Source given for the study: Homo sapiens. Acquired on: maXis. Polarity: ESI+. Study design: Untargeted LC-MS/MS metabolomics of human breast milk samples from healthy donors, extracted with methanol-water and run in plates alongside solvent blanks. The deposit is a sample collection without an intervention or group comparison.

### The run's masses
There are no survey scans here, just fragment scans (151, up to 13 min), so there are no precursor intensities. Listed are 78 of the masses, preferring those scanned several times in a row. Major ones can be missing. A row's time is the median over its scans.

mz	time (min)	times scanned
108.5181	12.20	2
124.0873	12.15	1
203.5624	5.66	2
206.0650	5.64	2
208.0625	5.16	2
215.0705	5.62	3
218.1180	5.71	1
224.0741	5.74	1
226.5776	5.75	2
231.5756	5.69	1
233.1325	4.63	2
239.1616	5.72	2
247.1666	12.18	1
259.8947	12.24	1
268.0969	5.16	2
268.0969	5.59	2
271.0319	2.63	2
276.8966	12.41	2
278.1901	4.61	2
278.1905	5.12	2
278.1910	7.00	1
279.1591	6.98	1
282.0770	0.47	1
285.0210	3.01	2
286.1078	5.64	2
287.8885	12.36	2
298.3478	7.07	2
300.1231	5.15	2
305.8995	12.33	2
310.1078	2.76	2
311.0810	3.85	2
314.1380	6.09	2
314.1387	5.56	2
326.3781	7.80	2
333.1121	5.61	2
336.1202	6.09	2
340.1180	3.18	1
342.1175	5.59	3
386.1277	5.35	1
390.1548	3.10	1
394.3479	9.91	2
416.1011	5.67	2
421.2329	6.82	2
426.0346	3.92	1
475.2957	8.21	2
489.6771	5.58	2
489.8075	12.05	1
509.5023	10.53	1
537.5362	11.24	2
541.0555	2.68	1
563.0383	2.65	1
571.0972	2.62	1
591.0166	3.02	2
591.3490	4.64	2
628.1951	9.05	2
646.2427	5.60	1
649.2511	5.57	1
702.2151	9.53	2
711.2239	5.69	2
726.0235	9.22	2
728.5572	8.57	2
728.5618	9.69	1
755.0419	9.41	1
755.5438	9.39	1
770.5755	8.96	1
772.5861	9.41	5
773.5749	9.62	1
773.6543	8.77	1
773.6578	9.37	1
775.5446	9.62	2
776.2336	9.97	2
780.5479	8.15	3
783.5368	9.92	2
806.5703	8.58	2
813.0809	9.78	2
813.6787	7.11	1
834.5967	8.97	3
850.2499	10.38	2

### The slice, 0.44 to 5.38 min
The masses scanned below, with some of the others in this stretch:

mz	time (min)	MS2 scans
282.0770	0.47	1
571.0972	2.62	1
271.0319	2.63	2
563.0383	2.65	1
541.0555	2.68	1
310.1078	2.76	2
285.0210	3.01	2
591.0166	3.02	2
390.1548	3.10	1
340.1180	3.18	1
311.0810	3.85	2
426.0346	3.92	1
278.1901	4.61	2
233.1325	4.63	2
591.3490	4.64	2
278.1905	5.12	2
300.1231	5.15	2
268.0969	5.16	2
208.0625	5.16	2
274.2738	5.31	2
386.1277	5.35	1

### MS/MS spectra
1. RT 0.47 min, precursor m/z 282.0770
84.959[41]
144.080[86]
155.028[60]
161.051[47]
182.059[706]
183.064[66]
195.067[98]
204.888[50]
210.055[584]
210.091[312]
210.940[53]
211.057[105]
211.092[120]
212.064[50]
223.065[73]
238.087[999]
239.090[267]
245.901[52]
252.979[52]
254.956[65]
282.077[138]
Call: Ion formula probably C16H12NO4+. A better scan would help confirm this.
Annotated peaks: m/z 182.059 C12H8NO+; m/z 210.055 C13H8NO2+ (C3H4O2 lost); m/z 210.091 C14H12NO+ (C2O3 lost); m/z 238.087 C15H12NO2+ (CO2 lost); m/z 282.077 C16H12NO4+ (precursor)

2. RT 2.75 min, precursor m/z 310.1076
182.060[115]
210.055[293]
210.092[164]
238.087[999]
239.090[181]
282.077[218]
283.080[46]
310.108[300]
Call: Ion formula probably C18H16NO4+.
Annotated peaks: m/z 182.060 C12H8NO+; m/z 210.055 C13H8NO2+; m/z 210.092 C14H12NO+; m/z 238.087 C15H12NO2+ (C3H4O2 lost); m/z 282.077 C16H12NO4+ (C2H4 lost); m/z 310.108 C18H16NO4+ (precursor)

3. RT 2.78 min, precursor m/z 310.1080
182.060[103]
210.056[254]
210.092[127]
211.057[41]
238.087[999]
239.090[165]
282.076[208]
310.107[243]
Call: Ion formula probably C18H16NO4+.
Annotated peaks: m/z 182.060 C12H8NO+; m/z 210.092 C14H12NO+; m/z 238.087 C15H12NO2+ (C3H4O2 lost); m/z 282.076 C16H12NO4+ (C2H4 lost); m/z 310.107 C18H16NO4+ (precursor)

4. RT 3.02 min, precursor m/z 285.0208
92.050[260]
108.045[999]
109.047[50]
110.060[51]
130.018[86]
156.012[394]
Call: C10H9ClN4O2S, seen as [M+H]+. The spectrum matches Sulfachloropyridazine, N(c1ccc(Cl)nn1)S(=O)(=O)c1ccc(N)cc1 (MSI level 2). Compound class: Benzene and substituted derivatives.
Annotated peaks: m/z 92.050 C6H6N+ from *c1ccc(N)cc1; m/z 108.045 C6H6NO+; m/z 110.060 C6H8NO+; m/z 130.018 C4H5ClN3+ from *Nc1ccc(Cl)nn1; m/z 156.012 C6H6NO2S+ from *S(=O)(=O)c1ccc(N)cc1

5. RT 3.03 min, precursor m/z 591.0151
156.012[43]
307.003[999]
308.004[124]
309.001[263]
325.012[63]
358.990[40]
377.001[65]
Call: Appears at about the same time as scan 4, and together they fit one molecule, C10H9ClN4O2S, as [M+H]+ there and [2M+Na]+ here. That would make the ion C20H18Cl2N8NaO4S2+.

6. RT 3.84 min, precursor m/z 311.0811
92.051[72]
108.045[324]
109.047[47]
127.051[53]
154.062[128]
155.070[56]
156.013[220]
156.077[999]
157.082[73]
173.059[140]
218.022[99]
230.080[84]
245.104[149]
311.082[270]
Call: Likely Sulfadimethoxine, COc1cc(NS(=O)(=O)c2ccc(N)cc2)nc(OC)n1 (C12H14N4O4S, [M+H]+). Class: Benzene and substituted derivatives.
Annotated peaks: m/z 108.045 C6H6NO+; m/z 127.051 C5H7N2O2+; m/z 154.062 C6H8N3O2+ from *Nc1cc(OC)nc(OC)n1; m/z 155.070 C8H11O3+; m/z 156.077 C6H10N3O2+ from *Nc1cc(OC)nc(OC)n1; m/z 218.022 C6H8N3O4S+ from *S(=O)(=O)Nc1cc(OC)nc(OC)n1; m/z 245.104 C12H13N4O2+ (H2O2S lost); m/z 311.082 C12H15N4O4S+ (precursor)
Chance of each structure for C12H14N4O4S [M+H]+: Sulfadimethoxine, COc1cc(NS(=O)(=O)c2ccc(N)cc2)nc(OC)n1, p=0.78; sulphamoprine, COc1cc(OC)nc(NS(=O)(=O)c2ccc(N)cc2)n1, p=0.09; Sulfadoxine, COc1ncnc(NS(=O)(=O)c2ccc(N)cc2)c1OC, p=0.05; none of these, p=0.08

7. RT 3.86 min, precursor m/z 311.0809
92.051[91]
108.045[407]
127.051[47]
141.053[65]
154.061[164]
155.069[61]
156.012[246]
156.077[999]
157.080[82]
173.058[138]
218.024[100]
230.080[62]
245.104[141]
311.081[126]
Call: Likely Sulfadimethoxine, COc1cc(NS(=O)(=O)c2ccc(N)cc2)nc(OC)n1 (C12H14N4O4S, [M+H]+). Class: Benzene and substituted derivatives.
Annotated peaks: m/z 108.045 C6H6NO+; m/z 154.061 C6H8N3O2+ from *Nc1cc(OC)nc(OC)n1; m/z 156.012 C6H6NO2S+ from *S(=O)(=O)c1ccc(N)cc1; m/z 156.077 C6H10N3O2+ from *Nc1cc(OC)nc(OC)n1; m/z 173.058 C9H7N3O+•; m/z 218.024 C6H8N3O4S+ from *S(=O)(=O)Nc1cc(OC)nc(OC)n1; m/z 245.104 C12H13N4O2+ (H2O2S lost); m/z 311.081 C12H15N4O4S+ (precursor)
Chance of each structure for C12H14N4O4S [M+H]+: Sulfadimethoxine, COc1cc(NS(=O)(=O)c2ccc(N)cc2)nc(OC)n1, p=0.78; sulphamoprine, COc1cc(OC)nc(NS(=O)(=O)c2ccc(N)cc2)n1, p=0.09; Sulfadoxine, COc1ncnc(NS(=O)(=O)c2ccc(N)cc2)c1OC, p=0.05; none of these, p=0.08

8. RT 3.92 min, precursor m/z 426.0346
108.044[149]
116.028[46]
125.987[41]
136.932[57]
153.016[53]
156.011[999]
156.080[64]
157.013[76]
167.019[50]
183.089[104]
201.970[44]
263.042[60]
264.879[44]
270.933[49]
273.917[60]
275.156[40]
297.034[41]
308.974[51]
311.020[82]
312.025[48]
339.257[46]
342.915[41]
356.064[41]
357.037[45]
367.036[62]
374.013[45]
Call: Likely formula C15H15N5O4S3 ([M+H]+, ion C15H16N5O4S3+).
Annotated peaks: m/z 108.044 C6H6NO+; m/z 116.028 C3H6N3S+; m/z 153.016 C3H9N2OS2+; m/z 156.011 C6H6NO2S+; m/z 183.089 C9H13NO3+•; m/z 367.036 C14H15N4O2S3+ (CHNO2 lost)
Chance of each structure for C15H15N5O4S3 [M+H]+: Cc1nnc(NS(=O)(=O)c2ccc(NS(=O)(=O)c3ccc(N)cc3)cc2)s1 (in silico), p=0.23; none of these, p=0.77

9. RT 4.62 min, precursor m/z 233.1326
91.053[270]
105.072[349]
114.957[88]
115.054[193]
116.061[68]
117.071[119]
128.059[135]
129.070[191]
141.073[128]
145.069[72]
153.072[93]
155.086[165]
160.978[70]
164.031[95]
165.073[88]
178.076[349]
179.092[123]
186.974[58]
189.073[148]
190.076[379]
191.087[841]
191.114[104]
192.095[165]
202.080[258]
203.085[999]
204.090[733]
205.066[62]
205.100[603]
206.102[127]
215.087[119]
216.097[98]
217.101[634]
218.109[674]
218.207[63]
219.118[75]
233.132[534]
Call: Ion formula probably C18H17+. The call may need more than this one scan.

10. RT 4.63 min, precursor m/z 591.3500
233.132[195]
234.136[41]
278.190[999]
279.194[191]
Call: Candidate ion formulas, none certain: C28H51N2O11+, score 0.11.

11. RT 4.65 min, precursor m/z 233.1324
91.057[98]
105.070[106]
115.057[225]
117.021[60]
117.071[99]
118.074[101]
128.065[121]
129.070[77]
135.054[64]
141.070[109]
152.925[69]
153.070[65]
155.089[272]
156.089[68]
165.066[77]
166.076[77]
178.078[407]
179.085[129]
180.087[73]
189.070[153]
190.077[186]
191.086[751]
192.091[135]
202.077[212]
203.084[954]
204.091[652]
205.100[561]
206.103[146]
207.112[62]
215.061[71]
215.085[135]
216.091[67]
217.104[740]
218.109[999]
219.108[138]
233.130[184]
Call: Ion formula probably C18H17+. The call may need more than this one scan.

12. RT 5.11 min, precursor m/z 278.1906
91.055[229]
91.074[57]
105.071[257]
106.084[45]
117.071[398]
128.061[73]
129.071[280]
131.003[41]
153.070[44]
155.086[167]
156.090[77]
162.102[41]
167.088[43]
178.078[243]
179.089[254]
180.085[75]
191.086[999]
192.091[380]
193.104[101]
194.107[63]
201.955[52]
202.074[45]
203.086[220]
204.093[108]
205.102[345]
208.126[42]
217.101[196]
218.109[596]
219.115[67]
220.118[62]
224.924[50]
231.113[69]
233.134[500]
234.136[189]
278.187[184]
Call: Precursor loses C2H7N to 233.134. Candidate ion formulas, none certain: C20H24N+, score 0.88. If right, neutral C20H23N, [M+H]+. Under C20H24N+: assigned product ions: 233.134 C18H17+, 205.102 C16H13+, 191.086 C15H11+, 155.086 C12H11+, 153.070 C12H9+.

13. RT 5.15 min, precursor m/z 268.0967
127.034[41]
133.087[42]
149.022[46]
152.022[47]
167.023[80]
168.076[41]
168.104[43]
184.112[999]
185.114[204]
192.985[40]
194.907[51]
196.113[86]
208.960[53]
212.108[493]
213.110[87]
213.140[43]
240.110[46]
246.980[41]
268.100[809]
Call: Candidate ion formulas, none certain: C16H14NO3+, score 0.45.

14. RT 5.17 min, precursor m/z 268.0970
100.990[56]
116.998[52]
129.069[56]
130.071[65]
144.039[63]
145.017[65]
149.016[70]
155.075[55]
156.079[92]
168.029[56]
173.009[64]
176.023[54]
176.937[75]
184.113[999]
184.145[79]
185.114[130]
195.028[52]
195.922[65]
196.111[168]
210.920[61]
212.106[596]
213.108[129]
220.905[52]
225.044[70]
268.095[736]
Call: Candidate ion formulas, none certain: C16H14NO3+, score 0.88. If right, neutral C16H13NO3, [M+H]+. Under C16H14NO3+: assigned product ions: 212.106 C14H14NO+, 196.111 C14H14N+, 184.113 C13H14N+, 129.069 C10H9+.

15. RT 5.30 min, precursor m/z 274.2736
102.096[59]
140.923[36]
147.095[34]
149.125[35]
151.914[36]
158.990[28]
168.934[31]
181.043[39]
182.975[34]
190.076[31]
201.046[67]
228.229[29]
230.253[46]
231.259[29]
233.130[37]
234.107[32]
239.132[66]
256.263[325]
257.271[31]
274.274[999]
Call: Ion formula probably C16H36NO2+.

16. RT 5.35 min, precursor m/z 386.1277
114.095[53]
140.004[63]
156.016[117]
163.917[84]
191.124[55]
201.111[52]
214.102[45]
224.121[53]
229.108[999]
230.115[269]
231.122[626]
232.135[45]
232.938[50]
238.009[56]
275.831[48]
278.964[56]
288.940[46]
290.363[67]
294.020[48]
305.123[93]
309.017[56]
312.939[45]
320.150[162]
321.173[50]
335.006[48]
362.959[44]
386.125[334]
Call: Likely formula C18H19N5O3S ([M+H]+, ion C18H20N5O3S+). A better scan would help confirm this.
Annotated peaks: m/z 229.108 C12H13N4O+; m/z 320.150 C18H18N5O+ (H2O2S lost); m/z 386.125 C18H20N5O3S+ (precursor)
Chance of each structure for C18H19N5O3S [M+H]+: Nc1ccc(S(=O)(=O)Nc2nc3ccccc3nc2N2CCOCC2)cc1, p=0.14; COc1ccc(C)c(Nc2nccnc2NS(=O)(=O)c2cccc(N)c2)c1, p=0.14; none of these, p=0.72

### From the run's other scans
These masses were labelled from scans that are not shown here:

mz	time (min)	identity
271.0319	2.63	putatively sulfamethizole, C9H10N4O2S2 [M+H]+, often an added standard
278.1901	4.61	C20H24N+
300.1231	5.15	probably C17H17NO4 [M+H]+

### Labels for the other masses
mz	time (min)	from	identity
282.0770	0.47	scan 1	tentatively C16H12NO4+
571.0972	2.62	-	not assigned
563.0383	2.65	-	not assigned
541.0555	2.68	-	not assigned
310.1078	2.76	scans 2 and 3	tentatively C18H16NO4+
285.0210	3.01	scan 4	putatively Sulfachloropyridazine, C10H9ClN4O2S [M+H]+, often an added standard
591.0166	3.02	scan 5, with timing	probably [2M+Na]+ of the molecule that gives 285.0210 (putatively Sulfachloropyridazine), often an added standard
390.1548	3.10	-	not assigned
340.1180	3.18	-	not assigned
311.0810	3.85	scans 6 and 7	likely Sulfadimethoxine, C12H14N4O4S [M+H]+, often an added standard
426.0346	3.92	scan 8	probably C15H15N5O4S3 [M+H]+
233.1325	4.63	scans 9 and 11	tentatively C18H17+
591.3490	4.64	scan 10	not assigned
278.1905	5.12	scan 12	not assigned
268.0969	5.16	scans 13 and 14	not assigned
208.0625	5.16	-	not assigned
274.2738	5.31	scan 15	tentatively C16H36NO2+
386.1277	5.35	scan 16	probably C18H19N5O3S [M+H]+

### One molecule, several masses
- At 3.01 min, 2 masses probably come from one molecule, putatively Sulfachloropyridazine (C10H9ClN4O2S), often an added standard: 285.0210 [M+H]+ and 591.0166 [2M+Na]+.